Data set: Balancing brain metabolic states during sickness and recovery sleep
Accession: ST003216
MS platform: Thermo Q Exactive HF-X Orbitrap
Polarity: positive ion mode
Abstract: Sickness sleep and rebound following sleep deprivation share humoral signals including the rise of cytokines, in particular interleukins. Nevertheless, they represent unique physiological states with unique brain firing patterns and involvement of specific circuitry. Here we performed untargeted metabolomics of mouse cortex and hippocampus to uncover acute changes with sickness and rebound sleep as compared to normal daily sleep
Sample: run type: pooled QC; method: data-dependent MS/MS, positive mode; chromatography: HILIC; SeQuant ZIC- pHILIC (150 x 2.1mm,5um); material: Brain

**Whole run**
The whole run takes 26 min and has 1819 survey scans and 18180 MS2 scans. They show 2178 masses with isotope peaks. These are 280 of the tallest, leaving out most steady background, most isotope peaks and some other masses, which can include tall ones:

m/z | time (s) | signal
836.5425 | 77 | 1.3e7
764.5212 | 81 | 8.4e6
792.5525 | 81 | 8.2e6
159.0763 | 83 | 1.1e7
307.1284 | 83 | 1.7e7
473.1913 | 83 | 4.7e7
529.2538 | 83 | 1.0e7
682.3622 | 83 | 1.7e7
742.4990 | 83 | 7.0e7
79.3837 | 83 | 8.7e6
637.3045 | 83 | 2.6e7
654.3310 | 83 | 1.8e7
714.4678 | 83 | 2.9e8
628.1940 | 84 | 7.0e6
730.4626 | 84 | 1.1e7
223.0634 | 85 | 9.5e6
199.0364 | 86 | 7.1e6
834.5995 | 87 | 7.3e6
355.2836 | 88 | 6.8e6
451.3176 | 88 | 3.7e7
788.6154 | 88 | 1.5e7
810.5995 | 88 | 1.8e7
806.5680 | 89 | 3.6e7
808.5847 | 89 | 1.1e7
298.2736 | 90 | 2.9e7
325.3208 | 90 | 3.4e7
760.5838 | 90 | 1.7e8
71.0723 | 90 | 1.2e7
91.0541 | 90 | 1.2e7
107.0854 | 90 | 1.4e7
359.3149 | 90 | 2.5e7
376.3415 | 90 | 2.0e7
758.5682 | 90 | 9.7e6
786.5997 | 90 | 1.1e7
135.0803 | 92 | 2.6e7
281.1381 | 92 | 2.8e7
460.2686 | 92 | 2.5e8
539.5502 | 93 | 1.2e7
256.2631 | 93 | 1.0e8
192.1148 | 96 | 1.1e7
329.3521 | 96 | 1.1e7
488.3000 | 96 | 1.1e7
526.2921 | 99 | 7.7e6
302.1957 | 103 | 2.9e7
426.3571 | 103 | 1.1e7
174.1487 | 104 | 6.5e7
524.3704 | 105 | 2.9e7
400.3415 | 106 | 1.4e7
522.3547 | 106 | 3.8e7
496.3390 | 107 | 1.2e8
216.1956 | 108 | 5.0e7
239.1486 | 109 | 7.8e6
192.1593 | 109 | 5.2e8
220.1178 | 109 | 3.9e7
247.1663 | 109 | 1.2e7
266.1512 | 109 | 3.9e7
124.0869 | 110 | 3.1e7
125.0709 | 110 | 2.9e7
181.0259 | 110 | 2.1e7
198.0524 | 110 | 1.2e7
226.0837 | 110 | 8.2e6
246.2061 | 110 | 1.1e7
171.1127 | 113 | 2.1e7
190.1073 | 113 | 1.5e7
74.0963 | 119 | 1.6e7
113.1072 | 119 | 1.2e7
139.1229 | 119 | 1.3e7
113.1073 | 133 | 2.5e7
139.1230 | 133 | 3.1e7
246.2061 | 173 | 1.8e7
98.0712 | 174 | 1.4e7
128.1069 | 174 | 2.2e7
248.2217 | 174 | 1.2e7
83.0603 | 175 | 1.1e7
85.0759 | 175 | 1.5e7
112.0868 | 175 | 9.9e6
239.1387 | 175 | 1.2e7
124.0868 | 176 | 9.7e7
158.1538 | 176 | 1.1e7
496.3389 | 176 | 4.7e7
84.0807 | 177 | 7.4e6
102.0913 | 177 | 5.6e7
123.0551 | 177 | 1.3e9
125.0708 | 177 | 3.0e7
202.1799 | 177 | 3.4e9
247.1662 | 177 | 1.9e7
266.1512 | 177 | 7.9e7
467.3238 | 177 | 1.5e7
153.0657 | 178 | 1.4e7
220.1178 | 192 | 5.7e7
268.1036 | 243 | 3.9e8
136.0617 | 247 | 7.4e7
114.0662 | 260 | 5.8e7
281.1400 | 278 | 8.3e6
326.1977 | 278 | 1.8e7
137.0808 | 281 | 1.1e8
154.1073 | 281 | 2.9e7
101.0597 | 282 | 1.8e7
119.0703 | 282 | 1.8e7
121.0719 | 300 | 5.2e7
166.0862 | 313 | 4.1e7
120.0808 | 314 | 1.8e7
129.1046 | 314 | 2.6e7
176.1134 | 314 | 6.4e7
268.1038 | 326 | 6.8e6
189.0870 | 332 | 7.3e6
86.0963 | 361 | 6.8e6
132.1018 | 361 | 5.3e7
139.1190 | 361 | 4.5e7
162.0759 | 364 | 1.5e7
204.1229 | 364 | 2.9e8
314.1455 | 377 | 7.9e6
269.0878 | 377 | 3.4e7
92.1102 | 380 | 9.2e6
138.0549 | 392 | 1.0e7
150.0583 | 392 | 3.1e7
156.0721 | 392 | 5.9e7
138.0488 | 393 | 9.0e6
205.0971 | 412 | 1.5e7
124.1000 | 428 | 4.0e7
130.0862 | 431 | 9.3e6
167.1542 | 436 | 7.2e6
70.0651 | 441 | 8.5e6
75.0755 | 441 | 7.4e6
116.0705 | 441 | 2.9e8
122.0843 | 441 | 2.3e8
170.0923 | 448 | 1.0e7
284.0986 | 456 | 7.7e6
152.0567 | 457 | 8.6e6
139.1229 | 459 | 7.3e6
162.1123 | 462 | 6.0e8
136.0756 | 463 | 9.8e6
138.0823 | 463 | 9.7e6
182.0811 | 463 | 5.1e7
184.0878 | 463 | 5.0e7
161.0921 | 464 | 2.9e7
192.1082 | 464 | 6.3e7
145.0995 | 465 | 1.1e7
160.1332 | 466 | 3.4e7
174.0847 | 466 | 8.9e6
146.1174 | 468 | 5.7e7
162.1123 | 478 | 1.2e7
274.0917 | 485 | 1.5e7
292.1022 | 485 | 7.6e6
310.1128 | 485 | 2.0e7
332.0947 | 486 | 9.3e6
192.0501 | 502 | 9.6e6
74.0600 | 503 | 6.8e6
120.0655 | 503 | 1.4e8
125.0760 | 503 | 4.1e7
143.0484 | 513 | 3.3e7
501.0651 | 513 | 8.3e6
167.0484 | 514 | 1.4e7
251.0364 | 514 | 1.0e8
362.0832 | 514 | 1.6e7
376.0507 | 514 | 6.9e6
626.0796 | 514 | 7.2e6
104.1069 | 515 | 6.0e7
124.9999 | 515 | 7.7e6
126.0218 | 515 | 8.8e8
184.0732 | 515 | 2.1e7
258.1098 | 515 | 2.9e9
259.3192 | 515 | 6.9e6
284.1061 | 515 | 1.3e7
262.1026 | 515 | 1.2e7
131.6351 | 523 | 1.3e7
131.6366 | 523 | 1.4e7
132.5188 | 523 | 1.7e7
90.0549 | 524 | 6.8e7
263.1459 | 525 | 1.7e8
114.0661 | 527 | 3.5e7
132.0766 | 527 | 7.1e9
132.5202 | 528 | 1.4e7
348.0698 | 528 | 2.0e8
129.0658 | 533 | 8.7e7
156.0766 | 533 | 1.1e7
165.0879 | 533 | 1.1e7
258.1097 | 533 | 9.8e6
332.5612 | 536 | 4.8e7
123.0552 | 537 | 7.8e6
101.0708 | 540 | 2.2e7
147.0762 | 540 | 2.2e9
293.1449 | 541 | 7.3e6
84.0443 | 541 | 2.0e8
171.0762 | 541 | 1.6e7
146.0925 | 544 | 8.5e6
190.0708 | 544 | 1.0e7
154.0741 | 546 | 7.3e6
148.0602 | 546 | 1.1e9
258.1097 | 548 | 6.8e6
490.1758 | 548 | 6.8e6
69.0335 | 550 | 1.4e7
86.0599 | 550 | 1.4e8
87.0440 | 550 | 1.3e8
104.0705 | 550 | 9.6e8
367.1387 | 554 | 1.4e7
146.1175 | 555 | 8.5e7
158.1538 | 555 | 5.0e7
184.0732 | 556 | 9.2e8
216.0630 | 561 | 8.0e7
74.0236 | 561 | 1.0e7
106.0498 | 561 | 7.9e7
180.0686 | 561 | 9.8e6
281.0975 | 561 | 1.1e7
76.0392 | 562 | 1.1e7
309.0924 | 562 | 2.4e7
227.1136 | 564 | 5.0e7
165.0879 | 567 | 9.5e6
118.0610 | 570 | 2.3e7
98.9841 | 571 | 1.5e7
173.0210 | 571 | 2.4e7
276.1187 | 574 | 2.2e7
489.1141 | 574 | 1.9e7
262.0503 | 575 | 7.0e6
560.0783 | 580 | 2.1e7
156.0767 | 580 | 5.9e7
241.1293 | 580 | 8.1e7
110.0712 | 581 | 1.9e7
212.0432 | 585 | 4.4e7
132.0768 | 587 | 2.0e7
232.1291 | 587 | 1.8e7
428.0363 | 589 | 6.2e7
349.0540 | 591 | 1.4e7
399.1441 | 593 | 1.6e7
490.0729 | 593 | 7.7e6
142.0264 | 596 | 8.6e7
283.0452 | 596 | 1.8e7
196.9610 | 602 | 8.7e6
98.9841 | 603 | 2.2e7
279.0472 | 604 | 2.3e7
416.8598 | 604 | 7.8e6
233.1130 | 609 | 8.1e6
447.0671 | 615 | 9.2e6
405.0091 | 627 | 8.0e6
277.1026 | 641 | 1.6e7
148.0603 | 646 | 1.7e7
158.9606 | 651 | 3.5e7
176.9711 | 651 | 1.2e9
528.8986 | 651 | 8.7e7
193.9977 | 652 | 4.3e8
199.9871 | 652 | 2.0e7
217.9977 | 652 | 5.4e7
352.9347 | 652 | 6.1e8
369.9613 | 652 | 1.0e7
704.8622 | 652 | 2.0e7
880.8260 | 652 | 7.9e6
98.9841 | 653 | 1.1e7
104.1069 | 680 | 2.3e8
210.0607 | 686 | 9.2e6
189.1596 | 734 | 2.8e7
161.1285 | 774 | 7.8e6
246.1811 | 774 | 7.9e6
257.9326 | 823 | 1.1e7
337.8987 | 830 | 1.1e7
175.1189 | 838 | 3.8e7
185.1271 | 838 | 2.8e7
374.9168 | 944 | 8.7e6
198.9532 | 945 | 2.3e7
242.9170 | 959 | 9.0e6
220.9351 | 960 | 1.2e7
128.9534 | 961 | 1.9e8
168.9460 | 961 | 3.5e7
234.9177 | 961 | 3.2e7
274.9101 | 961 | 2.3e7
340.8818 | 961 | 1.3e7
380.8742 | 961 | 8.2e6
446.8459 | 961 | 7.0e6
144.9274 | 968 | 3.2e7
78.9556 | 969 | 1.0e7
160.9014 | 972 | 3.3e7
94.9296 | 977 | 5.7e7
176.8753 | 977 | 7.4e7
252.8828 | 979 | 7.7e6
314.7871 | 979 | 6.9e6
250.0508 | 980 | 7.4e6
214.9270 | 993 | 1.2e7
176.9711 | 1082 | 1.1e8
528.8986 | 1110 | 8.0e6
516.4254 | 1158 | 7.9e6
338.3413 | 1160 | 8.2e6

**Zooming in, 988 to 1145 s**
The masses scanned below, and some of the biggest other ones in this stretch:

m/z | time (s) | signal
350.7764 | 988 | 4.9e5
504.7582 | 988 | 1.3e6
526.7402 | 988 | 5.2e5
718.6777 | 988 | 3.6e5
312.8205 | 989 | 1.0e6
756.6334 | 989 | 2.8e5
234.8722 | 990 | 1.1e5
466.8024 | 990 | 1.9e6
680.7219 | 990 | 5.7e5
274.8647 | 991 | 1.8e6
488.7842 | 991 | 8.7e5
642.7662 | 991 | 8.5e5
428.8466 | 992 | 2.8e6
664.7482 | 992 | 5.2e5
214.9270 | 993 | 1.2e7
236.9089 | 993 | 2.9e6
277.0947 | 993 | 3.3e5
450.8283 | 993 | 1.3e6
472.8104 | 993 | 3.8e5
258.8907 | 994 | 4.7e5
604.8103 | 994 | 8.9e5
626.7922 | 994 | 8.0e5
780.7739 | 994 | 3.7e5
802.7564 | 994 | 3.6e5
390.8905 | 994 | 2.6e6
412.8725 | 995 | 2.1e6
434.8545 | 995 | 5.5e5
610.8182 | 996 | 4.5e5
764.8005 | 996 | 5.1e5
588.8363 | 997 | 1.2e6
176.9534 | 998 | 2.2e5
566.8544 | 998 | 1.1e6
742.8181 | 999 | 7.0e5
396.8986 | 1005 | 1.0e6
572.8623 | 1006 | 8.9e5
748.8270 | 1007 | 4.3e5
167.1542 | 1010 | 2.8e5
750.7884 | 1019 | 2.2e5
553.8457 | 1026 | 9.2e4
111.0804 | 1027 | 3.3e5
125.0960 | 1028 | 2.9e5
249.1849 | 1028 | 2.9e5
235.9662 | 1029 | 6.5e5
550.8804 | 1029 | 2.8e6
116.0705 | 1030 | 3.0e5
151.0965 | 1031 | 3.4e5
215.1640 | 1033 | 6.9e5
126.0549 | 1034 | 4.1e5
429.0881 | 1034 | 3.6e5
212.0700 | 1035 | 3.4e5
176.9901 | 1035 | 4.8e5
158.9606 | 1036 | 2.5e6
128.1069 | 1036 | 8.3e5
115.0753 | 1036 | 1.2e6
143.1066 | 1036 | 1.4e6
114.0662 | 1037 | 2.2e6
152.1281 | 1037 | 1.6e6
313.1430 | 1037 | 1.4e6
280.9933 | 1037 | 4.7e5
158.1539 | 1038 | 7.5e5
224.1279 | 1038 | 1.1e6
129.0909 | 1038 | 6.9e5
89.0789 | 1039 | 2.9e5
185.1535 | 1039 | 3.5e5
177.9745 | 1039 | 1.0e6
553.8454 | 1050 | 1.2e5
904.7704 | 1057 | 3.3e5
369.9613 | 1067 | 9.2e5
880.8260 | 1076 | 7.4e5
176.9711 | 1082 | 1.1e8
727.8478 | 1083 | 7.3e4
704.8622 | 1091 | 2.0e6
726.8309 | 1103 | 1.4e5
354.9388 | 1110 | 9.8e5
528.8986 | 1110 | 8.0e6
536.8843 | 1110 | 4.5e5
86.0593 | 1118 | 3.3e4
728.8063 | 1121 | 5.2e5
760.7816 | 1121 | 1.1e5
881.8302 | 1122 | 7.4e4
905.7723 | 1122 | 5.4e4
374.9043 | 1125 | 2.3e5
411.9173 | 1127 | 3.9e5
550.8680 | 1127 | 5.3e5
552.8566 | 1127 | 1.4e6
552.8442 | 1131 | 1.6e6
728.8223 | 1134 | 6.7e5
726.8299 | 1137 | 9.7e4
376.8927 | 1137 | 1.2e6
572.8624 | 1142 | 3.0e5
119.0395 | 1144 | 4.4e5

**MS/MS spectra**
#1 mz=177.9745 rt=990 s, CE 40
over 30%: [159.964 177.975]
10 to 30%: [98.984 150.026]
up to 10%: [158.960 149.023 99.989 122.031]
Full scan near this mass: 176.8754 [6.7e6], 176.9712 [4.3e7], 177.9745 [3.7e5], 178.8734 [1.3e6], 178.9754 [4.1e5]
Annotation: Ion formula CH7O6P2+; adduct and structure open. What was isolated is the M+1 isotope of that ion.

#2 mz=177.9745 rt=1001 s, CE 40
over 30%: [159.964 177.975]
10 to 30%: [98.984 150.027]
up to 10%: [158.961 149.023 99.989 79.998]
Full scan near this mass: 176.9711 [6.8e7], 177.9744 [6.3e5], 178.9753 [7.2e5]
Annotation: Ion formula CH7O6P2+; adduct and structure open. What was isolated is the M+1 isotope of that ion.

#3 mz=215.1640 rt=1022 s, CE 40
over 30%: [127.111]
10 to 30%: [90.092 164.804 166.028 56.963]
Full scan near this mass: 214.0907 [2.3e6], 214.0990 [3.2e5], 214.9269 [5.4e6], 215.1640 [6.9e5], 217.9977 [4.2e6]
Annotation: Ion formula probably C12H23O3+. Confidence 0.89. The spectrum may be mixed.
Peaks: m/z 127.111 C8H15O+ (C4H8O2 lost)

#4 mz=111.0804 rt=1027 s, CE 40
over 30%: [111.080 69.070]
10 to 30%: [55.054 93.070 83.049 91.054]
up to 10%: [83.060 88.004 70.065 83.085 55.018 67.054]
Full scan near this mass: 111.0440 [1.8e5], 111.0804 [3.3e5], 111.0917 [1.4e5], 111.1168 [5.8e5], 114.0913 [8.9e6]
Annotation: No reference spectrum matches. No formula scored well. Mass differences fit C2H2O to 69.070. By mass alone: 93.070 C7H9+, 83.085 C6H11+, 83.060 C4H7N2+, 83.049 C5H7O+, 70.065 C4H8N+, 69.070 C5H9+, 67.054 C5H7+, 55.054 C4H7+, 55.018 C3H3O+. The spectrum may be mixed.

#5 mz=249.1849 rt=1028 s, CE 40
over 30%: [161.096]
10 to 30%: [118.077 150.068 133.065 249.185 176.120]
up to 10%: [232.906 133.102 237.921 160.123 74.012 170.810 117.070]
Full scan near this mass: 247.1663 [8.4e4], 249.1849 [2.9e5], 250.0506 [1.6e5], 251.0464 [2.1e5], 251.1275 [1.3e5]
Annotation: Likely formula C16H24O2 ([M+H]+, ion C16H25O2+). Confidence 0.75.
Peaks: m/z 249.185 C16H25O2+ (precursor); m/z 176.120 C12H16O+•; m/z 161.096 C11H13O+ (C5H12O lost); m/z 150.068 C9H10O2+•; m/z 133.102 C10H13+; m/z 133.065 C9H9O+; m/z 118.077 C9H10+•; m/z 117.070 C9H9+

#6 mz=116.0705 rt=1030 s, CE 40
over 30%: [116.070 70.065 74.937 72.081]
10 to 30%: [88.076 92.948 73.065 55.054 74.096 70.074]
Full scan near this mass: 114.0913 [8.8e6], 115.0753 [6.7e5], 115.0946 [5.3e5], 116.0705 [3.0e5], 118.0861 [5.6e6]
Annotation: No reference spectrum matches. No formula scored well. Mass differences fit CO to 88.076, HNCO to 73.065, CO2 to 72.081, CH2O2 to 70.065. By mass alone: 88.076 C4H10NO+, 73.065 C4H9O+, 72.081 C4H10N+, 70.065 C4H8N+, 55.054 C4H7+. Often a marker: 70.065 (proline immonium); isomers are possible.

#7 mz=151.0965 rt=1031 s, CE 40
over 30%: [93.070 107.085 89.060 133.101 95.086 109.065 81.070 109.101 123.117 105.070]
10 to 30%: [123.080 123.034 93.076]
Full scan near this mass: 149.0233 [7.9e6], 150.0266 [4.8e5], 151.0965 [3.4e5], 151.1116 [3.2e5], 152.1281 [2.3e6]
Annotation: Likely formula C6H14O4 ([M+H]+, ion C6H15O4+). Some main peaks are unassigned, so the spectrum may be mixed.

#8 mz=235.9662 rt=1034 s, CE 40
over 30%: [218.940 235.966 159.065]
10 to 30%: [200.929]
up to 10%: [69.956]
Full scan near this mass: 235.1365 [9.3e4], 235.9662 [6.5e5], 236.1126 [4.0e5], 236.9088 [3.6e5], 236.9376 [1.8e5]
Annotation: Likely inorganic or metal-containing ion. Confidence 0.80.

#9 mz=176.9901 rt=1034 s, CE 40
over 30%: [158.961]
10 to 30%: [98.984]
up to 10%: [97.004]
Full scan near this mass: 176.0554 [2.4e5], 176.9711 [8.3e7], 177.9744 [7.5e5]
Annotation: Likely inorganic or metal-containing ion. Confidence 0.80. The spectrum may be mixed.

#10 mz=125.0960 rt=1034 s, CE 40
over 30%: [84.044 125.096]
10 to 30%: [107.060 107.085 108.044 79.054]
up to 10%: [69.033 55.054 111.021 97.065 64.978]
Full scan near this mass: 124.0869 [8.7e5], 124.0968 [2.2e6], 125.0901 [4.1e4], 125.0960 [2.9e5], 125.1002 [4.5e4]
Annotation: Ion formula C8H13O+; adduct and structure open. The spectrum may be mixed.

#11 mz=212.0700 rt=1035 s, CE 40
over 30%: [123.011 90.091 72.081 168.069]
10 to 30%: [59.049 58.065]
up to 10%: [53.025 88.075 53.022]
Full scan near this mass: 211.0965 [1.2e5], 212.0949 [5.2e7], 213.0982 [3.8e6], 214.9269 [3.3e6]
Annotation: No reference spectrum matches. No formula scored well. By mass alone: 90.091 C4H12NO+, 88.075 C4H10NO+, 72.081 C4H10N+, 59.049 C3H7O+, 58.065 C3H8N+. The spectrum may be mixed.

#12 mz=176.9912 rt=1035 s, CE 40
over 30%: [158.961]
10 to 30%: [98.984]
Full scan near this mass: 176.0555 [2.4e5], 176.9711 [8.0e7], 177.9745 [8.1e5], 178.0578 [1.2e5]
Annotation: Likely inorganic or metal-containing ion. Confidence 0.80. The spectrum may be mixed.

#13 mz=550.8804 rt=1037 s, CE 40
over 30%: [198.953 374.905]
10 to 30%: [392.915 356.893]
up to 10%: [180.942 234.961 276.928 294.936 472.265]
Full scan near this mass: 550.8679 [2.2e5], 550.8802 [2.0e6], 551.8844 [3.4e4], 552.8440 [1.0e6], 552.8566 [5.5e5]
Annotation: Likely inorganic or metal-containing ion. Confidence 0.80.

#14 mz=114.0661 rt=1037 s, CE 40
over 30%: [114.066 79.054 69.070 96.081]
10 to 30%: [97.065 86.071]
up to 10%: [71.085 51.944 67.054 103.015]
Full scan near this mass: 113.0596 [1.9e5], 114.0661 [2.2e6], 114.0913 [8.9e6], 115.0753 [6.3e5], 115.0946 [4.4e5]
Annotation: Ion formula C4H8N3O+; adduct and structure open. A better scan would help confirm this. The spectrum may be mixed.

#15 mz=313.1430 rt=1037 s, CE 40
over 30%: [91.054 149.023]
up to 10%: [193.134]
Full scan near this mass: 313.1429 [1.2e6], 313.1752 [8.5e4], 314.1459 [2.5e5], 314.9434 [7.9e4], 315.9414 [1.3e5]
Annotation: Likely Benzyl butyl phthalate, CCCCOC(=O)c1ccccc1C(=O)OCc1ccccc1 or a close isomer (C19H20O4, [M+H]+). Confidence 0.86.
Peaks: m/z 149.023 C8H5O3+; m/z 91.054 C7H7+

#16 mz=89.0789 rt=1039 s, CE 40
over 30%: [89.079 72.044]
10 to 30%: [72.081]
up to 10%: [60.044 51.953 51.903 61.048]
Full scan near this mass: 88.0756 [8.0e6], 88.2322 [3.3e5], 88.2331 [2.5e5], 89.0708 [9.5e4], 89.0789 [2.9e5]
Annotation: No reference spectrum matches. No formula scored well. The spectrum may be mixed.

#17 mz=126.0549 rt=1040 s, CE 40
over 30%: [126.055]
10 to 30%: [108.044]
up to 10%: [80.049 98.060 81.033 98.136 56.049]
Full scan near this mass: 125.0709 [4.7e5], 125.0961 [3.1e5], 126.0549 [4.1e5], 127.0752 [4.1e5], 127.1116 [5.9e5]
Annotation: Likely formula C6H7NO2 ([M+H]+, ion C6H8NO2+). Confidence 0.91.
Candidates for C6H7NO2 [M+H]+, with the chance of each: 4-Aminocatechol, Nc1ccc(O)c(O)c1 (7%); 3-aminobenzene-1,2-diol, Nc1cccc(O)c1O (3%); 4-aminobenzene-1,3-diol, Nc1ccc(O)cc1O (3%); not listed (87%)
Peaks: m/z 126.055 C6H8NO2+ (precursor); m/z 108.044 C6H6NO+ (H2O lost); m/z 98.060 C5H8NO+ (CO lost); m/z 81.033 C5H5O+ (CH3NO lost); m/z 80.049 C5H6N+ (CH2O2 lost); m/z 56.049 C3H6N+ (C3H2O2 lost)

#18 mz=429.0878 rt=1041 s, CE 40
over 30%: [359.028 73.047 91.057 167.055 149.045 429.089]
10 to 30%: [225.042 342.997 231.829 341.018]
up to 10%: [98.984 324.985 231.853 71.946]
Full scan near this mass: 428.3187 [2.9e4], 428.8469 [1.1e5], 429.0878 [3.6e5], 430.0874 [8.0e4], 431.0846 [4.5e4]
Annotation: Likely siloxane background ion. Confidence 0.95.

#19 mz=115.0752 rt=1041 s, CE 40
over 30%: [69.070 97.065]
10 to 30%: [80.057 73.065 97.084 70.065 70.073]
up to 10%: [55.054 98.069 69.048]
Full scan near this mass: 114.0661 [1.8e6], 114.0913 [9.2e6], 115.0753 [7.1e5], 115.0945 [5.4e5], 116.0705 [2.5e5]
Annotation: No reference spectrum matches. No formula scored well. Mass differences fit H2O to 97.065, CH2O2 to 69.070. By mass alone: 97.065 C6H9O+, 73.065 C4H9O+, 70.065 C4H8N+, 69.070 C5H9+, 55.054 C4H7+. The spectrum may be mixed.

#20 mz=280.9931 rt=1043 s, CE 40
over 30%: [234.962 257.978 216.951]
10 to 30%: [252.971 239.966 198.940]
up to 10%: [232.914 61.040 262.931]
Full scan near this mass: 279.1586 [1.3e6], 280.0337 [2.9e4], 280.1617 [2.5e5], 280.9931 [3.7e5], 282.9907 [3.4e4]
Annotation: Likely inorganic or metal-containing ion. Confidence 0.80.

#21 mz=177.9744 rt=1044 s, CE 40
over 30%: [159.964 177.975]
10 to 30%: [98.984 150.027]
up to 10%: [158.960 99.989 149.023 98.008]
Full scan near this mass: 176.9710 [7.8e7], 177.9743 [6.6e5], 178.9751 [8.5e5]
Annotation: Ion formula CH7O6P2+; adduct and structure open. What was isolated is the M+1 isotope of that ion.

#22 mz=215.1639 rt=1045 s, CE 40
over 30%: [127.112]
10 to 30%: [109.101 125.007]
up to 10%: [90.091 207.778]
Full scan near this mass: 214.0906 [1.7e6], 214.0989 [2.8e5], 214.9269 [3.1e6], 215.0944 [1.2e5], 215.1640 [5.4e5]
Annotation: Ion formula probably C12H23O3+. Confidence 0.84. The spectrum may be mixed.
Candidates for C12H22O3 [M+H]+, with the chance of each: (3-methyloxiran-2-yl)methyl octanoate, CCCCCCCC(=O)OCC1OC1C (9%); 1-(4,5-dimethyloxolan-2-yl)ethyl 2-methylpropanoate, CC(C)C(=O)OC(C)C1CC(C)C(C)O1 (4%); (2,4,4-trimethyloxolan-2-yl)methyl 2-methylpropanoate, CC(C)C(=O)OCC1(C)CC(C)(C)CO1 (4%); not listed (83%)
Peaks: m/z 127.112 C8H15O+ (C4H8O2 lost); m/z 109.101 C8H13+

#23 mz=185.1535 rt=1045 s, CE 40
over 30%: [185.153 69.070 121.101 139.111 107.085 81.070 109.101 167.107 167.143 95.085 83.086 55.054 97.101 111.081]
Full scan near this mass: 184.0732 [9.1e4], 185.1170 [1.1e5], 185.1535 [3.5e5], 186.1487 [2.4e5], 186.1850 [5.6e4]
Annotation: Tentatively delta-Undecalactone, CCCCCCC1CCCC(=O)O1 or a related isomer (C11H20O2, [M+H]+). Confidence 0.58.
Candidates for C11H20O2 [M+H]+, with the chance of each: delta-Undecalactone, CCCCCCC1CCCC(=O)O1 (30%); CCCCCCC1(C)CCC(=O)O1 (4%); not listed (66%)
Peaks: m/z 185.153 C11H21O2+ (precursor); m/z 167.143 C11H19O+ (H2O lost); m/z 139.111 C9H15O+ (C2H6O lost); m/z 121.101 C9H13+; m/z 111.081 C7H11O+ (C4H10O lost); m/z 109.101 C8H13+ (C3H8O2 lost); m/z 107.085 C8H11+; m/z 97.101 C7H13+ (C4H8O2 lost); m/z 95.085 C7H11+ (C4H10O2 lost); m/z 83.086 C6H11+; m/z 81.070 C6H9+; m/z 69.070 C5H9+; m/z 55.054 C4H7+

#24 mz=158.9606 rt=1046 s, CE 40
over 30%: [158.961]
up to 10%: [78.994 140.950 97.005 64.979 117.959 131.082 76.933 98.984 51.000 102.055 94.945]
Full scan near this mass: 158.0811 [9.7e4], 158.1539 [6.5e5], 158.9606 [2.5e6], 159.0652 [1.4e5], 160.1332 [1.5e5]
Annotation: Ion formula CH5O5P2+; adduct and structure open. This ion alone may not settle the call. Confidence 0.97.
Peaks: m/z 158.961 CH5O5P2+ (precursor); m/z 140.950 CH3O4P2+ (H2O lost)

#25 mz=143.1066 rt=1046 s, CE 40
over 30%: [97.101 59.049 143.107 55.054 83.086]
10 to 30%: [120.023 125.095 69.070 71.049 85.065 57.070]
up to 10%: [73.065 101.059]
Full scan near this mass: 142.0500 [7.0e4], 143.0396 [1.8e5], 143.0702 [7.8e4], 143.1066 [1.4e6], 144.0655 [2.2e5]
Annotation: Likely formula C8H14O2 ([M+H]+, ion C8H15O2+). Confidence 0.72.
Peaks: m/z 143.107 C8H15O2+ (precursor); m/z 125.095 C8H13O+ (H2O lost); m/z 101.059 C5H9O2+ (C3H6 lost); m/z 97.101 C7H13+ (CH2O2 lost); m/z 85.065 C5H9O+ (C3H6O lost); m/z 83.086 C6H11+ (C2H4O2 lost); m/z 73.065 C4H9O+ (C4H6O lost); m/z 71.049 C4H7O+ (C4H8O lost); m/z 69.070 C5H9+ (C3H6O2 lost); m/z 59.049 C3H7O+ (C5H8O lost); m/z 57.070 C4H9+ (C4H6O2 lost); m/z 55.054 C4H7+ (C4H8O2 lost)

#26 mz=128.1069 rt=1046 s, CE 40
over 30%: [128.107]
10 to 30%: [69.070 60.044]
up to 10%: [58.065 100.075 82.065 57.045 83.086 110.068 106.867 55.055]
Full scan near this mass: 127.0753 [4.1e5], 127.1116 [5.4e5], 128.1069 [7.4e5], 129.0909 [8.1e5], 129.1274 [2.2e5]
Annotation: Ion formula C7H14NO+; adduct and structure open. Confidence 1.00.
Candidates for C7H13NO [M+H]+, with the chance of each: N-cyclopentylacetamide, CC(=O)NC1CCCC1 (17%); 2,4,4-trimethyl-5,6-dihydro-1,3-oxazine, CC1=NC(C)(C)CCO1 (4%); not listed (79%)
Peaks: m/z 128.107 C7H14NO+ (precursor); m/z 100.075 C5H10NO+ (C2H4 lost); m/z 83.086 C6H11+ (CH3NO lost); m/z 82.065 C5H8N+ (C2H6O lost); m/z 69.070 C5H9+ (C2H5NO lost); m/z 60.044 C2H6NO+ (C5H8 lost); m/z 58.065 C3H8N+ (C4H6O lost); m/z 55.055 C4H7+ (C3H7NO lost)

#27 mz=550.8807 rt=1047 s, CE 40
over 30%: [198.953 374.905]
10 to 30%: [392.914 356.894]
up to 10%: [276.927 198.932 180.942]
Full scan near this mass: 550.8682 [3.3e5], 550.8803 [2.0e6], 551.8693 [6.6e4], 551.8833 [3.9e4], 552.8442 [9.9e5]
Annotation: Likely inorganic or metal-containing ion. Confidence 0.80.

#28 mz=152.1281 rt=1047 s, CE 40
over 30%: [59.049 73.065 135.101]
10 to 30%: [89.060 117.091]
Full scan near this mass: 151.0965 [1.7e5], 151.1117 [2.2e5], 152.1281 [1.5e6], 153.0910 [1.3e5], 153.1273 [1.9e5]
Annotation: Likely formula C6H14O3 ([M+NH4]+, ion C6H18NO3+). Confidence 0.97.
Peaks: m/z 135.101 C6H15O3+ (NH3 lost); m/z 117.091 C6H13O2+ (H2O + NH3 lost); m/z 89.060 C4H9O2+; m/z 73.065 C4H9O+; m/z 59.049 C3H7O+

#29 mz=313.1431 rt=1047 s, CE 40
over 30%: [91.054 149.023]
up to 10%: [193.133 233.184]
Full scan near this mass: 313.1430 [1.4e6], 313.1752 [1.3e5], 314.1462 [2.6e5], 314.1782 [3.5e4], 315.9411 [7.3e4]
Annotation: Likely Benzyl butyl phthalate, CCCCOC(=O)c1ccccc1C(=O)OCc1ccccc1 or a close isomer (C19H20O4, [M+H]+). Confidence 0.86.
Peaks: m/z 149.023 C8H5O3+; m/z 91.054 C7H7+

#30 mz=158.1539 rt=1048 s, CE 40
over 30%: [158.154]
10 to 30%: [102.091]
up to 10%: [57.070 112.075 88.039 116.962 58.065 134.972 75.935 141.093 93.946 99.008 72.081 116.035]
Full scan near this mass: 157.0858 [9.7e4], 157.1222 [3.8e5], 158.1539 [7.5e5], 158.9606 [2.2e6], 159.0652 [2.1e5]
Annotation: Ion formula C9H20NO+; adduct and structure open. A better scan would help confirm this. Confidence 0.96.
Peaks: m/z 158.154 C9H20NO+ (precursor); m/z 102.091 C5H12NO+ (C4H8 lost); m/z 72.081 C4H10N+ (C5H10O lost); m/z 58.065 C3H8N+; m/z 57.070 C4H9+

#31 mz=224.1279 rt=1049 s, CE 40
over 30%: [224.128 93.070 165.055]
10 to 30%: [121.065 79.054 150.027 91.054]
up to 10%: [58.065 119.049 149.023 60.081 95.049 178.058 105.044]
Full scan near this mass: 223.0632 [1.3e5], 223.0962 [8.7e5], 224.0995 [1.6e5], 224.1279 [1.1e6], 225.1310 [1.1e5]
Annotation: Ion formula C12H18NO3+; adduct and structure open. Confidence 1.00.
Candidates for C12H18NO3 [M]+, with the chance of each: tyrosine betaine, C[N+](C)(C)C(Cc1ccc(O)cc1)C(=O)O (10%); C[N+](C)(C)CC(OC(=O)O)c1ccccc1 (in silico) (5%); not listed (85%)
Peaks: m/z 224.128 C12H18NO3+ (precursor); m/z 165.055 C9H9O3+ (C3H9N lost); m/z 121.065 C8H9O+; m/z 119.049 C8H7O+; m/z 95.049 C6H7O+; m/z 93.070 C7H9+; m/z 91.054 C7H7+; m/z 79.054 C6H7+; m/z 60.081 C3H10N+; m/z 58.065 C3H8N+

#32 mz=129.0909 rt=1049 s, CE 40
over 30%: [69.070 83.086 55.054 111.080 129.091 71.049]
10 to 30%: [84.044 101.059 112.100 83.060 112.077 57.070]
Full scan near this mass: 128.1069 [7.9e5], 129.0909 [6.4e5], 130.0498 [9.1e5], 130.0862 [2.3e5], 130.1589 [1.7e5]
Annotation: Likely formula C7H12O2 ([M+H]+, ion C7H13O2+). Confidence 0.98.
Peaks: m/z 129.091 C7H13O2+ (precursor); m/z 111.080 C7H11O+ (H2O lost); m/z 101.059 C5H9O2+ (C2H4 lost); m/z 83.086 C6H11+ (CH2O2 lost); m/z 71.049 C4H7O+ (C3H6O lost); m/z 69.070 C5H9+ (C2H4O2 lost); m/z 57.070 C4H9+ (C3H4O2 lost); m/z 55.054 C4H7+ (C3H6O2 lost)

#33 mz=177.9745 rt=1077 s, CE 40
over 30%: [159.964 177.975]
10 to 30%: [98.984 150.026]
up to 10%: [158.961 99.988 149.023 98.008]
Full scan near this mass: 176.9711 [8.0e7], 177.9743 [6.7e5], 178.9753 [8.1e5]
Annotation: Ion formula CH7O6P2+; adduct and structure open. What was isolated is the M+1 isotope of that ion.

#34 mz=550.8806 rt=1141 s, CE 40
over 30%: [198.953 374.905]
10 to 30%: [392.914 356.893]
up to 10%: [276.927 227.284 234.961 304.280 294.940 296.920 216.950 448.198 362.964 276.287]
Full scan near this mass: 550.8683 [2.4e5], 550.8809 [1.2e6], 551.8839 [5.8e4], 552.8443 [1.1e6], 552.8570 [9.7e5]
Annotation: Likely inorganic or metal-containing ion. Confidence 0.80.

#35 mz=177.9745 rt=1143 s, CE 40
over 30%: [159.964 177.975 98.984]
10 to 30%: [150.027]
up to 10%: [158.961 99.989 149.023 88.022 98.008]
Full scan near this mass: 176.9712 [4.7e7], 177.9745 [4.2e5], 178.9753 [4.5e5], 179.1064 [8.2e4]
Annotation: Ion formula CH7O6P2+; adduct and structure open. What was isolated is the M+1 isotope of that ion.

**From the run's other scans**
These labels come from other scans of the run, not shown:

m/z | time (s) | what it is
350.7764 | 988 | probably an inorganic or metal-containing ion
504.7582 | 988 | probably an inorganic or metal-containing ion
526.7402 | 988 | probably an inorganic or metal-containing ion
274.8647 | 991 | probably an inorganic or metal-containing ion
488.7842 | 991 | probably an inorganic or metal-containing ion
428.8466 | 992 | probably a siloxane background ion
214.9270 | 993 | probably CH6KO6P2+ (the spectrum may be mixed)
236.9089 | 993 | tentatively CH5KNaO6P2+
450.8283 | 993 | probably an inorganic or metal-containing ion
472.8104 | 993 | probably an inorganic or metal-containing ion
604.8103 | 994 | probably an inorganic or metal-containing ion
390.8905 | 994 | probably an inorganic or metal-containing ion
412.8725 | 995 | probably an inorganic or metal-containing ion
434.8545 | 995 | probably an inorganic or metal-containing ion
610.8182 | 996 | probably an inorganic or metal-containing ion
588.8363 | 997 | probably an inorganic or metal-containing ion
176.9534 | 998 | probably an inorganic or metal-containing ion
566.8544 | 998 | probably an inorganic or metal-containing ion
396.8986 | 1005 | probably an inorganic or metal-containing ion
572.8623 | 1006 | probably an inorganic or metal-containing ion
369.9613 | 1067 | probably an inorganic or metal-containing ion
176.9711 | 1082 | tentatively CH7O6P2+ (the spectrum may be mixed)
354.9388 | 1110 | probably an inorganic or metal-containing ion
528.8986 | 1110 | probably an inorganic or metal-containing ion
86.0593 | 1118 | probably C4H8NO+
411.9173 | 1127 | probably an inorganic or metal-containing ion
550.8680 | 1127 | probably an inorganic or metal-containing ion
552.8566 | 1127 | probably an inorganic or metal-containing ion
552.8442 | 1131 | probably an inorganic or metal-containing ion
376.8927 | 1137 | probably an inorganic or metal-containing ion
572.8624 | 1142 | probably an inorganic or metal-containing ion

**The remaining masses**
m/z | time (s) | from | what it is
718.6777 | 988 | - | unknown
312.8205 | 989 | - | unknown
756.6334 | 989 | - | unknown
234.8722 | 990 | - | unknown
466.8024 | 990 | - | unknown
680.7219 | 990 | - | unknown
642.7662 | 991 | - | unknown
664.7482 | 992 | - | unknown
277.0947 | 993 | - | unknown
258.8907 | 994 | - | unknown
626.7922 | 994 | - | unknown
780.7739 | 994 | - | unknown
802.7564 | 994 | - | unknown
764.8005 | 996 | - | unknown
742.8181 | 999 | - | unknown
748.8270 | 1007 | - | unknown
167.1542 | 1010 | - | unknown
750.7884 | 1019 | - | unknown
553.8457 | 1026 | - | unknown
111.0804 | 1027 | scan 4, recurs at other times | unknown (perhaps background, or a peak's tail)
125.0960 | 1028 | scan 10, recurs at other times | probably C8H13O+ (the spectrum may be mixed) (perhaps background, or a peak's tail)
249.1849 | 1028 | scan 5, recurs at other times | probably C16H24O2 [M+H]+ (perhaps background, or a peak's tail)
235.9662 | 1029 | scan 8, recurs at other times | probably an inorganic or metal-containing ion (perhaps background, or a peak's tail)
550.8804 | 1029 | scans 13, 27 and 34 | probably an inorganic or metal-containing ion
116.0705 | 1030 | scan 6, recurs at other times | unknown (perhaps background, or a peak's tail)
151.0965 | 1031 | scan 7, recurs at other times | probably C6H14O4 [M+H]+ (the spectrum may be mixed) (perhaps background, or a peak's tail)
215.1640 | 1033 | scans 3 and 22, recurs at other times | tentatively C12H23O3+ (the spectrum may be mixed) (perhaps background, or a peak's tail)
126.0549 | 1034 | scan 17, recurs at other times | probably C6H7NO2 [M+H]+ (perhaps background, or a peak's tail)
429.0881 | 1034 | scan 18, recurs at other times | probably a siloxane background ion (perhaps background, or a peak's tail)
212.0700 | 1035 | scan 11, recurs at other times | unknown (perhaps background, or a peak's tail)
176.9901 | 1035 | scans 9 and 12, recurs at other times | probably an inorganic or metal-containing ion (perhaps background, or a peak's tail)
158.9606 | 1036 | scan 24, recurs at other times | probably CH5O5P2+ (perhaps background, or a peak's tail)
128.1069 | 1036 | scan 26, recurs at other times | C7H14NO+ (perhaps background, or a peak's tail)
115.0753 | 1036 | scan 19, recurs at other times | unknown (perhaps background, or a peak's tail)
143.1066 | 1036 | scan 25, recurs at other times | probably C8H14O2 [M+H]+ (perhaps background, or a peak's tail)
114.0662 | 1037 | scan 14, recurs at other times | probably C4H8N3O+ (the spectrum may be mixed) (perhaps background, or a peak's tail)
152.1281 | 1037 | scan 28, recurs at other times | probably C6H14O3 [M+NH4]+ (perhaps background, or a peak's tail)
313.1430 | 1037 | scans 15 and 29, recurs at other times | likely Benzyl butyl phthalate or an isomer, C19H20O4 [M+H]+, usually a lab contaminant (perhaps background, or a peak's tail)
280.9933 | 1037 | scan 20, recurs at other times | probably an inorganic or metal-containing ion (perhaps background, or a peak's tail)
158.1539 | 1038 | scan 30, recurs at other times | probably C9H20NO+ (perhaps background, or a peak's tail)
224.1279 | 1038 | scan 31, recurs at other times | C12H18NO3+ (perhaps background, or a peak's tail)
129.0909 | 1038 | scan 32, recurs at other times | probably C7H12O2 [M+H]+ (perhaps background, or a peak's tail)
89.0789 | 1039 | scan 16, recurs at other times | unknown (perhaps background, or a peak's tail)
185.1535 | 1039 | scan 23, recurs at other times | tentatively delta-Undecalactone or an isomer, C11H20O2 [M+H]+ (perhaps background, or a peak's tail)
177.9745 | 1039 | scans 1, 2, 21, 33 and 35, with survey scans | probably an isotope peak of 176.9711
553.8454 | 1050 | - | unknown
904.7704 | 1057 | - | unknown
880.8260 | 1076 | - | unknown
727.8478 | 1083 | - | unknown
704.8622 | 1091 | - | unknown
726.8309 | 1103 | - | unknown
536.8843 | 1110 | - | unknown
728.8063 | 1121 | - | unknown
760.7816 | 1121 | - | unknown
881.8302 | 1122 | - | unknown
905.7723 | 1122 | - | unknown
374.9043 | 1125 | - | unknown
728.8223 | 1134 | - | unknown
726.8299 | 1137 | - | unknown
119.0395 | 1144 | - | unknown